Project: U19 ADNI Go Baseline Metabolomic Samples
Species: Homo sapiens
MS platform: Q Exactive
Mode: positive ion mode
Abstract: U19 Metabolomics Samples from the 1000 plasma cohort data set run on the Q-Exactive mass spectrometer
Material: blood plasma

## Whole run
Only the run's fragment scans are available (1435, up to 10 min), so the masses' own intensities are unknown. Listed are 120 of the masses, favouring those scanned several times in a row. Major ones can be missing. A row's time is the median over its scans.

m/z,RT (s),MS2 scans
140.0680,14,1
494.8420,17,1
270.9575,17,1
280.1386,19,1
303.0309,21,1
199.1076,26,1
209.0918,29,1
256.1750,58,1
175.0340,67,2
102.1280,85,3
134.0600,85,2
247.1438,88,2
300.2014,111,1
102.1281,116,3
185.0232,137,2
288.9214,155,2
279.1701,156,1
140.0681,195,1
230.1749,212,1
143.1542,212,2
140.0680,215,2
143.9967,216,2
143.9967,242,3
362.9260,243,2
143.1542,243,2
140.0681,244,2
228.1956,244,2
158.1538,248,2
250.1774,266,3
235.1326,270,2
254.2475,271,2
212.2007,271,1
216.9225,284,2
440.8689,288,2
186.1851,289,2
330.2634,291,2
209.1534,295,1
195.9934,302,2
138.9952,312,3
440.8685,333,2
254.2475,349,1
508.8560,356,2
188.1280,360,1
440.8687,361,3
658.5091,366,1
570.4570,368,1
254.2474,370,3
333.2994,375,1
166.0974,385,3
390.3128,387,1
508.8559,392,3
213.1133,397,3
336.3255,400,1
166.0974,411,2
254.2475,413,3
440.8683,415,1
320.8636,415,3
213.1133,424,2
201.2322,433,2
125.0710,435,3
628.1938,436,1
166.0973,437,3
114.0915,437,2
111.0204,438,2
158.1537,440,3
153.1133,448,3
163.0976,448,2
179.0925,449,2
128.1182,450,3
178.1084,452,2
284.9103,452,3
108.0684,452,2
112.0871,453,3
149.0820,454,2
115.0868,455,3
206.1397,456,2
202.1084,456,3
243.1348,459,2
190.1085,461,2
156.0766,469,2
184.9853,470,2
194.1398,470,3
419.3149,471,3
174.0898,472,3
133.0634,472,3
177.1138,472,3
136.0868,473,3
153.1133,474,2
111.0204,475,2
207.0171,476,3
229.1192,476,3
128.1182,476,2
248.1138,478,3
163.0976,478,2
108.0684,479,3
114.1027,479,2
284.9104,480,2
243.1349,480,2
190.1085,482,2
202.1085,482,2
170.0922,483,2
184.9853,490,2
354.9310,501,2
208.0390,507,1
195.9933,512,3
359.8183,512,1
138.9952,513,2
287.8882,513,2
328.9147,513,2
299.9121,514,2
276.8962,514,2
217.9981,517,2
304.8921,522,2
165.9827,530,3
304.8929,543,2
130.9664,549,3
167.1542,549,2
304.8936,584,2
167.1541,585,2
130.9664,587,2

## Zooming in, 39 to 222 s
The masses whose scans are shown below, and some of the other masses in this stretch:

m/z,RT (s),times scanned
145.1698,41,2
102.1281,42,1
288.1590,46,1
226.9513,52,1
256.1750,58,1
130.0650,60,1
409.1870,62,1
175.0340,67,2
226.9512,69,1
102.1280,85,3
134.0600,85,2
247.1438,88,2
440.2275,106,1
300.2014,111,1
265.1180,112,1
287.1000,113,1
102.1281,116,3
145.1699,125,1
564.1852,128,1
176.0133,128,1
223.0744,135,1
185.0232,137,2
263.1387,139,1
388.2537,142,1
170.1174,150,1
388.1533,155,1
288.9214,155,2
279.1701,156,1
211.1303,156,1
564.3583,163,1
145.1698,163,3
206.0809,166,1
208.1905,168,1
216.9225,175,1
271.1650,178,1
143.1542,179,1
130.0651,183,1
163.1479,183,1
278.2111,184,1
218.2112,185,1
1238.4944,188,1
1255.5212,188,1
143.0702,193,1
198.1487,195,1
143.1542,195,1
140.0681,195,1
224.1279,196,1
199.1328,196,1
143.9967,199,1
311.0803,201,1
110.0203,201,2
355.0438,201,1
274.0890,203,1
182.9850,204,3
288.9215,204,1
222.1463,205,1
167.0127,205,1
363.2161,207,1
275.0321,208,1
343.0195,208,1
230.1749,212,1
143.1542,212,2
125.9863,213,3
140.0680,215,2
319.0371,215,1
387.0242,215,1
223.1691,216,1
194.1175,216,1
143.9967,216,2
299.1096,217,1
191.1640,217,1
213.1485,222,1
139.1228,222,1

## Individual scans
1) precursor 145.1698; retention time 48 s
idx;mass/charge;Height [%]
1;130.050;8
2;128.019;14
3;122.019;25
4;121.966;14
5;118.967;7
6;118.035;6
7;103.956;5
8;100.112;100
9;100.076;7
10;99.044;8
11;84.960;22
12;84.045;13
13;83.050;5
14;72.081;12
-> Ion C8H21N2+, likely [M+H]+ of C8H20N2; structure open. Estimated probability 0.91. Class: Organonitrogen compounds.
Annotated peaks: 100.112 C6H14N+ loss of C2H7N | 72.081 C4H10N+ loss of C4H11N

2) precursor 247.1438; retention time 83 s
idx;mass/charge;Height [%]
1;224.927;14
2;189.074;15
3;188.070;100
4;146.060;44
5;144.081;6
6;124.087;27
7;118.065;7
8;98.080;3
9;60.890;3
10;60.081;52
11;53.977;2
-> Neutral formula C14H18N2O2 ([M+H]+); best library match Hypaphorine, SMILES C[N+](C)(C)C(Cc1c[nH]c2ccccc12)C(=O)[O-]. Belongs to Organic acids and derivatives / Carboxylic acids and derivatives.
Annotated peaks: 188.070 C11H10NO2+ loss of C3H9N | 146.060 C9H8NO+ | 144.081 C10H10N+ | 118.065 C8H8N+ | 60.081 C3H10N+ protonated trimethylamine

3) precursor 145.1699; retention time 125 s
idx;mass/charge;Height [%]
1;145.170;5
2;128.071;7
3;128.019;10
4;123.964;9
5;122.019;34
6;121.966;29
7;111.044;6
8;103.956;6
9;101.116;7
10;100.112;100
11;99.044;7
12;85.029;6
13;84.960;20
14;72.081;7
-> Ion C8H21N2+, likely [M+H]+ of C8H20N2; structure open. Estimated probability 0.92. Class: Organonitrogen compounds.
Annotated peaks: 145.170 C8H21N2+ (precursor) | 100.112 C6H14N+ loss of C2H7N | 72.081 C4H10N+ loss of C4H11N

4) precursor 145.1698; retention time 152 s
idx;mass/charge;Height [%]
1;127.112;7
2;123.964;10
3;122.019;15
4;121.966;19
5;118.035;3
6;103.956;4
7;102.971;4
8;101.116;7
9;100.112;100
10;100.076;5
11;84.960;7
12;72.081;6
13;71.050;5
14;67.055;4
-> Ion C8H21N2+, likely [M+H]+ of C8H20N2; structure open. Estimated probability 0.91. Class: Organonitrogen compounds.
Ranked candidates for C8H20N2 [M+H]+: N,N'-diethylbutane-1,4-diamine, CCNCCCCNCC 0.27 | none of these 0.73
Annotated peaks: 100.112 C6H14N+ loss of C2H7N | 72.081 C4H10N+ loss of C4H11N

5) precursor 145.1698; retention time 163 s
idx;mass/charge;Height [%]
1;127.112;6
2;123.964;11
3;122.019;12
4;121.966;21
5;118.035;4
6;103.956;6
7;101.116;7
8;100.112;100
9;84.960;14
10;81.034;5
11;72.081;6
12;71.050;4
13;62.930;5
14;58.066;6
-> Ion C8H21N2+, likely [M+H]+ of C8H20N2; structure open. Estimated probability 0.91. Class: Organonitrogen compounds.
Ranked candidates for C8H20N2 [M+H]+: N,N'-diethylbutane-1,4-diamine, CCNCCCCNCC 0.27 | none of these 0.73
Annotated peaks: 100.112 C6H14N+ loss of C2H7N | 72.081 C4H10N+ loss of C4H11N | 58.066 C3H8N+ loss of C5H13N

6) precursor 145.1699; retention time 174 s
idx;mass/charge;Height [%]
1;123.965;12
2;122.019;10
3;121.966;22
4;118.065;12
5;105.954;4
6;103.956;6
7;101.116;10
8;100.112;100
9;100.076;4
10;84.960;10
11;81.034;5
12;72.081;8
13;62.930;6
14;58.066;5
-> Ion C8H21N2+, likely [M+H]+ of C8H20N2; structure open. Estimated probability 0.91. Class: Organonitrogen compounds.
Ranked candidates for C8H20N2 [M+H]+: N,N'-diethylbutane-1,4-diamine, CCNCCCCNCC 0.27 | none of these 0.73
Annotated peaks: 100.112 C6H14N+ loss of C2H7N | 72.081 C4H10N+ loss of C4H11N | 58.066 C3H8N+ loss of C5H13N

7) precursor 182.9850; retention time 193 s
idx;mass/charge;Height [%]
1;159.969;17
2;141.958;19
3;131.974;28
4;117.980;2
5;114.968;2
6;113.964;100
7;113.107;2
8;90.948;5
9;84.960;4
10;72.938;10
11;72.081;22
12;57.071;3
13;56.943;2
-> Reads as inorganic or metal-containing ion. Estimated probability 0.80.

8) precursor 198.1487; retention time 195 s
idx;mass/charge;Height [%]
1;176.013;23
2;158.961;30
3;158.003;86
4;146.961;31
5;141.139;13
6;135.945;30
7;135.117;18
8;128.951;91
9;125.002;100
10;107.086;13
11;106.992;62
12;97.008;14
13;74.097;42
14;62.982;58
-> Tentative composition C11H20NO2+. A better scan would help confirm this. Much of the strong signal is not assigned to this ion.

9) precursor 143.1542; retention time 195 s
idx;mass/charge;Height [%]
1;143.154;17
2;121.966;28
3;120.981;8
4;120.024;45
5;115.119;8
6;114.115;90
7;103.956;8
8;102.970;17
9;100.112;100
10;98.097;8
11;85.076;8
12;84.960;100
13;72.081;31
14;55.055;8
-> Ion C8H19N2+, likely [M+H]+ of C8H18N2; structure open. Estimated probability 0.73.
Annotated peaks: 143.154 C8H19N2+ (precursor) | 100.112 C6H14N+ loss of C2H5N | 98.097 C6H12N+ loss of C2H7N | 85.076 C4H9N2+ loss of C4H10 | 72.081 C4H10N+ loss of C4H9N | 55.055 C4H7+ loss of C4H12N2

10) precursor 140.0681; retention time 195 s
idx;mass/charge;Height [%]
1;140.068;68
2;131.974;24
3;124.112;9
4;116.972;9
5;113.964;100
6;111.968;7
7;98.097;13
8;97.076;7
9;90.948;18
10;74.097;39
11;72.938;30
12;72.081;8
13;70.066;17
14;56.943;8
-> Unassigned.

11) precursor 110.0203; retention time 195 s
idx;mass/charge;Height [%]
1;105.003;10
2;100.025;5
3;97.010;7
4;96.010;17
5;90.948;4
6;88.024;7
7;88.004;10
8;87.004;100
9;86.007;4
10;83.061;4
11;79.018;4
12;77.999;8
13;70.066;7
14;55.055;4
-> Reads as inorganic or metal-containing ion. Estimated probability 0.91.

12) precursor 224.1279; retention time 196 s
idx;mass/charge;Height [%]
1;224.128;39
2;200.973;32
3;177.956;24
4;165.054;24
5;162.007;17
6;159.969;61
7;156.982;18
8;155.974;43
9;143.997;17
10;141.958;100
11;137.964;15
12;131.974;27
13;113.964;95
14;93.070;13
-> Tentative composition C12H18NO3+. The call may need more than this one scan. Much of the strong signal is not assigned to this ion.

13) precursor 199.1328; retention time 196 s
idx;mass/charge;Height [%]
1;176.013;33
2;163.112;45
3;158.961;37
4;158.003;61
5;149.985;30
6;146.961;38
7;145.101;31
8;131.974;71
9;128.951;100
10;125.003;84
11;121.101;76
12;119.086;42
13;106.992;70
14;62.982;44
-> Ion C11H19O3+, likely [M+H]+ of C11H18O3; structure open. Much of the strong signal is not assigned to this ion.

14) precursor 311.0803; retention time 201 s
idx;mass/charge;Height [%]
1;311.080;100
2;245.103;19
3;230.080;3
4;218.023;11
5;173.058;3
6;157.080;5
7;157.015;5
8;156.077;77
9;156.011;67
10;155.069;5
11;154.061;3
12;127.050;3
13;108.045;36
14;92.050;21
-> [M+H]+, C12H14N4O4S, COc1cc(NS(=O)(=O)c2ccc(N)cc2)nc(OC)n1, Sulfadimethoxine [level 2] Could also be Sulfadoxine (COc1ncnc(NS(=O)(=O)c2ccc(N)cc2)c1OC). Class: Benzene and substituted derivatives.
Annotated peaks: 311.080 C12H15N4O4S+ (precursor) | 245.103 C12H13N4O2+ loss of H2O2S | 218.023 C6H8N3O4S+ loss of C6H7N | 156.077 C6H10N3O2+ | 156.011 C6H6NO2S+ | 154.061 C6H8N3O2+ | 127.050 C5H7N2O2+ | 108.045 C6H6NO+ | 92.050 C6H6N+

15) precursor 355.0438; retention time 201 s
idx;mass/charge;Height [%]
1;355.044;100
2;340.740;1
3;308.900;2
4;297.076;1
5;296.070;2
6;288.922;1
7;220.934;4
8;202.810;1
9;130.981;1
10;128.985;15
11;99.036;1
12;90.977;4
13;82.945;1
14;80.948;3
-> Comes out with scan 14, and the two masses fit one molecule, C12H14N4O4S, as [M+H]+ there and [M+2Na-H]+ here. Going by this scan only: Reads as inorganic or metal-containing ion. Estimated probability 0.65.

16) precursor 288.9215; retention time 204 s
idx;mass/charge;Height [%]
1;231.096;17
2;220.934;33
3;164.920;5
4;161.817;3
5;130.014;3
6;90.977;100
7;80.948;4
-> Reads as inorganic or metal-containing ion. Estimated probability 0.80.

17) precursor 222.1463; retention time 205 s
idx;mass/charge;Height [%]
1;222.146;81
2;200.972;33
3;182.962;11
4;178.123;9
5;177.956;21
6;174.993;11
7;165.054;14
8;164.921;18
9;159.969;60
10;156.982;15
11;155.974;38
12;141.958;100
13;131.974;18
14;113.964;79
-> Ion formula C11H21NNaO2+; adduct and structure open. Another ion of the same compound would help confirm this. Much of the strong signal is not assigned to this ion.

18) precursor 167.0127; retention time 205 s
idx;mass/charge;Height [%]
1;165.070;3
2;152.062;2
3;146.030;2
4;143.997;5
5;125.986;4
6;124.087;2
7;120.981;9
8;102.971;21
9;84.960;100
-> Reads as inorganic or metal-containing ion. Estimated probability 0.80.

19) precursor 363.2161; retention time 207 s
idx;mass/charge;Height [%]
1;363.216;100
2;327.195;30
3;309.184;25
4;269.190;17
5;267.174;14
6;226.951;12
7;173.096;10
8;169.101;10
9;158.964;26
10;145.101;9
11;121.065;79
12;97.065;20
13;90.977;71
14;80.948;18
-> [M+H]+ of C21H30O5; best candidate, uncertain: Hydrocortisone, CC12CCC(=O)C=C1CCC1C2C(O)CC2(C)C1CCC2(O)C(=O)CO. Estimated probability 0.62. Class: Steroids and steroid derivatives.
Ranked candidates for C21H30O5 [M+H]+: Hydrocortisone, CC12CCC(=O)C=C1CCC1C2C(O)CC2(C)C1CCC2(O)C(=O)CO 0.62 | CC12CCC(=O)C=C1CCC1(O)C2CCC2(C)C1CCC2(O)C(=O)CO 0.05 | 18-hydroxycorticosterone, CC12CCC(=O)C=C1CCC1C2C(O)CC2(CO)C(C(=O)CO)CCC12 0.05 | CC12CCC(=O)C=C1CCC1C2C(O)CC2(C)C1CCC21OC1(O)CO 0.03 | CC12CCC(=O)C=C1CCC1C3CCC(O)(C(=O)CO)C3(C)CCC12O 0.03 | none of these 0.22
Annotated peaks: 363.216 C21H31O5+ (precursor) | 327.195 C21H27O3+ loss of 2 H2O | 309.184 C21H25O2+ loss of 3 H2O | 269.190 C19H25O+ loss of C2H6O4 | 267.174 C19H23O+ | 173.096 C12H13O+ | 169.101 C13H13+ | 145.101 C11H13+ | 121.065 C8H9O+ | 97.065 C6H9O+

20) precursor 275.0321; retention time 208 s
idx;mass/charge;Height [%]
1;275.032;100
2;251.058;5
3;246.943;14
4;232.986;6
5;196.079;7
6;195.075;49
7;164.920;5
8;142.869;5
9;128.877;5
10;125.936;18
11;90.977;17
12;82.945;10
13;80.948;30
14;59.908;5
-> Reads as inorganic or metal-containing ion. Estimated probability 0.80.

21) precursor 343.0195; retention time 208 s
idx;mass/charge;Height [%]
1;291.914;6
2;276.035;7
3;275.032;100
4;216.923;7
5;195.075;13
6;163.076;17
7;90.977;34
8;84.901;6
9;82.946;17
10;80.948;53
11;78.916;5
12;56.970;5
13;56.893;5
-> Tentatively Phenthoate, CCOC(=O)C(SP(=S)(OC)OC)c1ccccc1 or a related isomer (C12H17O4PS2, [M+Na]+). Estimated probability 0.57.
Ranked candidates for C12H17O4PS2 [M+Na]+: Phenthoate, CCOC(=O)C(SP(=S)(OC)OC)c1ccccc1 0.42 | none of these 0.58

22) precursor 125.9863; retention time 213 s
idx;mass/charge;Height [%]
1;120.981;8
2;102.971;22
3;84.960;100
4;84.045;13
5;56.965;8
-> Probably not a sample metabolite as such: calcium adduct ion, CaC3H4NO2+. Estimated probability 0.65.

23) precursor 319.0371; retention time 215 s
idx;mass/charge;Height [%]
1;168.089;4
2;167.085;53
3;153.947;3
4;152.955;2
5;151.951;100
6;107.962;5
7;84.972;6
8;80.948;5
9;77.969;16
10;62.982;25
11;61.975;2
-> Reads as inorganic or metal-containing ion. Estimated probability 0.80.

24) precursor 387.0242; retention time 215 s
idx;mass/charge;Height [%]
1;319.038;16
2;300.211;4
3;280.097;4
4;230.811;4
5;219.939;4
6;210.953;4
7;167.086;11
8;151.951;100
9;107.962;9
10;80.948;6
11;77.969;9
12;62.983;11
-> Reads as inorganic or metal-containing ion. Estimated probability 0.65.

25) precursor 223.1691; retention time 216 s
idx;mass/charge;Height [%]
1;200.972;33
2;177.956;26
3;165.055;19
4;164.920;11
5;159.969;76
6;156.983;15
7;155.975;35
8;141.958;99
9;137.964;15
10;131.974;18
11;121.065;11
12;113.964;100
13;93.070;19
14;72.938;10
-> Ion C14H23O2+, likely [M+H]+ of C14H22O2; structure open. Much of the strong signal is not assigned to this ion.

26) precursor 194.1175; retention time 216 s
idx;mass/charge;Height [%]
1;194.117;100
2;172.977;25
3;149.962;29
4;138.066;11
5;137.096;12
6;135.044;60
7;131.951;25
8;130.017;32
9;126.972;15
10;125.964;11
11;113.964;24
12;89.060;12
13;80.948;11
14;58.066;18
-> Ion formula C11H16NO2+; adduct and structure open. A better scan would help confirm this.

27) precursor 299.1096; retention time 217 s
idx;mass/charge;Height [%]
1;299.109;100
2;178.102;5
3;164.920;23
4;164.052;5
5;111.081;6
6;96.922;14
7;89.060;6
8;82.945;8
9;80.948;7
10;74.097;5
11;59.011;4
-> Ion formula C12H20NaO7+; adduct and structure open. Another ion of the same compound would help confirm this.

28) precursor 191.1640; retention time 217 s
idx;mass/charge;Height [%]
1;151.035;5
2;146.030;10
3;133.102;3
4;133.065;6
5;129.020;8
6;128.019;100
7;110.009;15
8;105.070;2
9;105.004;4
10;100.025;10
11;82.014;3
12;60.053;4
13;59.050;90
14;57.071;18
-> Ion C10H23O3+, likely [M+H]+ of C10H22O3; structure open. Much of the strong signal is not assigned to this ion.

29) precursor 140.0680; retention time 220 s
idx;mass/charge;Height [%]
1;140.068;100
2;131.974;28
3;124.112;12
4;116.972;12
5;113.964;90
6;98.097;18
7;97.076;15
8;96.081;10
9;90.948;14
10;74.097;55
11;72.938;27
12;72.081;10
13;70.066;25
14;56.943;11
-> No annotation.

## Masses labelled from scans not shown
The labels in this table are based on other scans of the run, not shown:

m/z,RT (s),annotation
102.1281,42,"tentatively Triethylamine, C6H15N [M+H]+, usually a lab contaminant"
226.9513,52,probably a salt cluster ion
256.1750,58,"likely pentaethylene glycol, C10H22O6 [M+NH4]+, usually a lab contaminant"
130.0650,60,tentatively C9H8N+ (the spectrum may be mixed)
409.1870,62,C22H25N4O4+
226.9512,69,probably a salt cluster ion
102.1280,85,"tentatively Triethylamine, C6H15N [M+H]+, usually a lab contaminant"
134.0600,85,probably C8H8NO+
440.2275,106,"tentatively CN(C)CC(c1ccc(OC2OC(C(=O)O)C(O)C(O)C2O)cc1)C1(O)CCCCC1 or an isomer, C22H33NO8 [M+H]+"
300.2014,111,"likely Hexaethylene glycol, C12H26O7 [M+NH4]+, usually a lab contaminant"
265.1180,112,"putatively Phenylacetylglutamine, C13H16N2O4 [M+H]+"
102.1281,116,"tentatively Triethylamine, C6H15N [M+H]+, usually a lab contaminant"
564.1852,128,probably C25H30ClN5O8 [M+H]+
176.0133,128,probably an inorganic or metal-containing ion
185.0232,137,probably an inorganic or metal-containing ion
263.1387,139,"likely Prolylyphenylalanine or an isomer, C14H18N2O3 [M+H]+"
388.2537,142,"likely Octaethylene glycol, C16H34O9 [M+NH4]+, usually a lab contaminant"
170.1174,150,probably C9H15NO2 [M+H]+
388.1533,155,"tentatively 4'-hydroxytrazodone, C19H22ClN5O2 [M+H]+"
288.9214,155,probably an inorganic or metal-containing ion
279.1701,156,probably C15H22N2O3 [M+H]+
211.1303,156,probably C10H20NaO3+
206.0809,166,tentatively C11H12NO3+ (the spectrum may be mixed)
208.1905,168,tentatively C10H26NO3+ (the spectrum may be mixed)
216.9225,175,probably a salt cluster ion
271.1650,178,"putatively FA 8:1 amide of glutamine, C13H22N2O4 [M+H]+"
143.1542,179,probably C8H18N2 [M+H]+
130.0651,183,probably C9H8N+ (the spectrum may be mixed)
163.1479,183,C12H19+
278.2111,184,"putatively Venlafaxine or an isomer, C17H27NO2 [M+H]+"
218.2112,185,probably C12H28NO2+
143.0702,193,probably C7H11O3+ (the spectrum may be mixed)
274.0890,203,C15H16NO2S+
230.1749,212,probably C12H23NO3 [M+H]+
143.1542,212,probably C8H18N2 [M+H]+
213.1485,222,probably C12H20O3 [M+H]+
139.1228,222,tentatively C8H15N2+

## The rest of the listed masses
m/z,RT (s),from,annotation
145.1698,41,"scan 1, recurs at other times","probably C8H20N2 [M+H]+ (perhaps background, or a peak's tail)"
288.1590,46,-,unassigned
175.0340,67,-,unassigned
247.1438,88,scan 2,"putatively Hypaphorine, C14H18N2O2 [M+H]+"
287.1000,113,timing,probably [M+Na]+ of the molecule that gives 265.1180 (putatively Phenylacetylglutamine)
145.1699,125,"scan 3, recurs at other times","probably C8H20N2 [M+H]+ (perhaps background, or a peak's tail)"
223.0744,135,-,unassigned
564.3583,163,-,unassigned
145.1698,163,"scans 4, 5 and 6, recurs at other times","probably C8H20N2 [M+H]+ (perhaps background, or a peak's tail)"
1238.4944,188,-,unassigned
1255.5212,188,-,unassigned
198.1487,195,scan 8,tentatively C11H20NO2+ (the spectrum may be mixed)
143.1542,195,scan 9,probably C8H18N2 [M+H]+
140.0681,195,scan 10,unassigned
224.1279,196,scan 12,tentatively C12H18NO3+ (the spectrum may be mixed)
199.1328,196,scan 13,probably C11H18O3 [M+H]+ (the spectrum may be mixed)
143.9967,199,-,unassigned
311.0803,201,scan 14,"putatively Sulfadimethoxine or an isomer, C12H14N4O4S [M+H]+, often an added standard"
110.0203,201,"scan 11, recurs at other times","probably an inorganic or metal-containing ion (perhaps background, or a peak's tail)"
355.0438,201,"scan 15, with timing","probably [M+2Na-H]+ of the molecule that gives 311.0803 (putatively Sulfadimethoxine or an isomer), often an added standard"
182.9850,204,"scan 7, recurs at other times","probably an inorganic or metal-containing ion (perhaps background, or a peak's tail)"
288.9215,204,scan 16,probably an inorganic or metal-containing ion
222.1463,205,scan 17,probably C11H21NNaO2+ (the spectrum may be mixed)
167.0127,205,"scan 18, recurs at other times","probably an inorganic or metal-containing ion (perhaps background, or a peak's tail)"
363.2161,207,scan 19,"tentatively Hydrocortisone, C21H30O5 [M+H]+"
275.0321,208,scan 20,probably an inorganic or metal-containing ion
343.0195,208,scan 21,"tentatively Phenthoate or an isomer, C12H17O4PS2 [M+Na]+"
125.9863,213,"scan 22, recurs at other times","probably a calcium adduct ion (perhaps background, or a peak's tail)"
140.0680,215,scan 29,unassigned
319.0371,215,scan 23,probably an inorganic or metal-containing ion
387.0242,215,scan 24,probably an inorganic or metal-containing ion
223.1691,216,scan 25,probably C14H22O2 [M+H]+ (the spectrum may be mixed)
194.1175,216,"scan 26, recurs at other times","probably C11H16NO2+ (perhaps background, or a peak's tail)"
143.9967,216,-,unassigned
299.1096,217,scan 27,probably C12H20NaO7+
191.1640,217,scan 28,probably C10H22O3 [M+H]+ (the spectrum may be mixed)

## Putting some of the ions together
- At 112 s, 2 masses probably come from one molecule, putatively Phenylacetylglutamine (C13H16N2O4): 265.1180 [M+H]+ and 287.1000 [M+Na]+.
- At 201 s, 2 masses probably come from one molecule, putatively Sulfadimethoxine or an isomer (C12H14N4O4S), often an added standard: 311.0803 [M+H]+ and 355.0438 [M+2Na-H]+.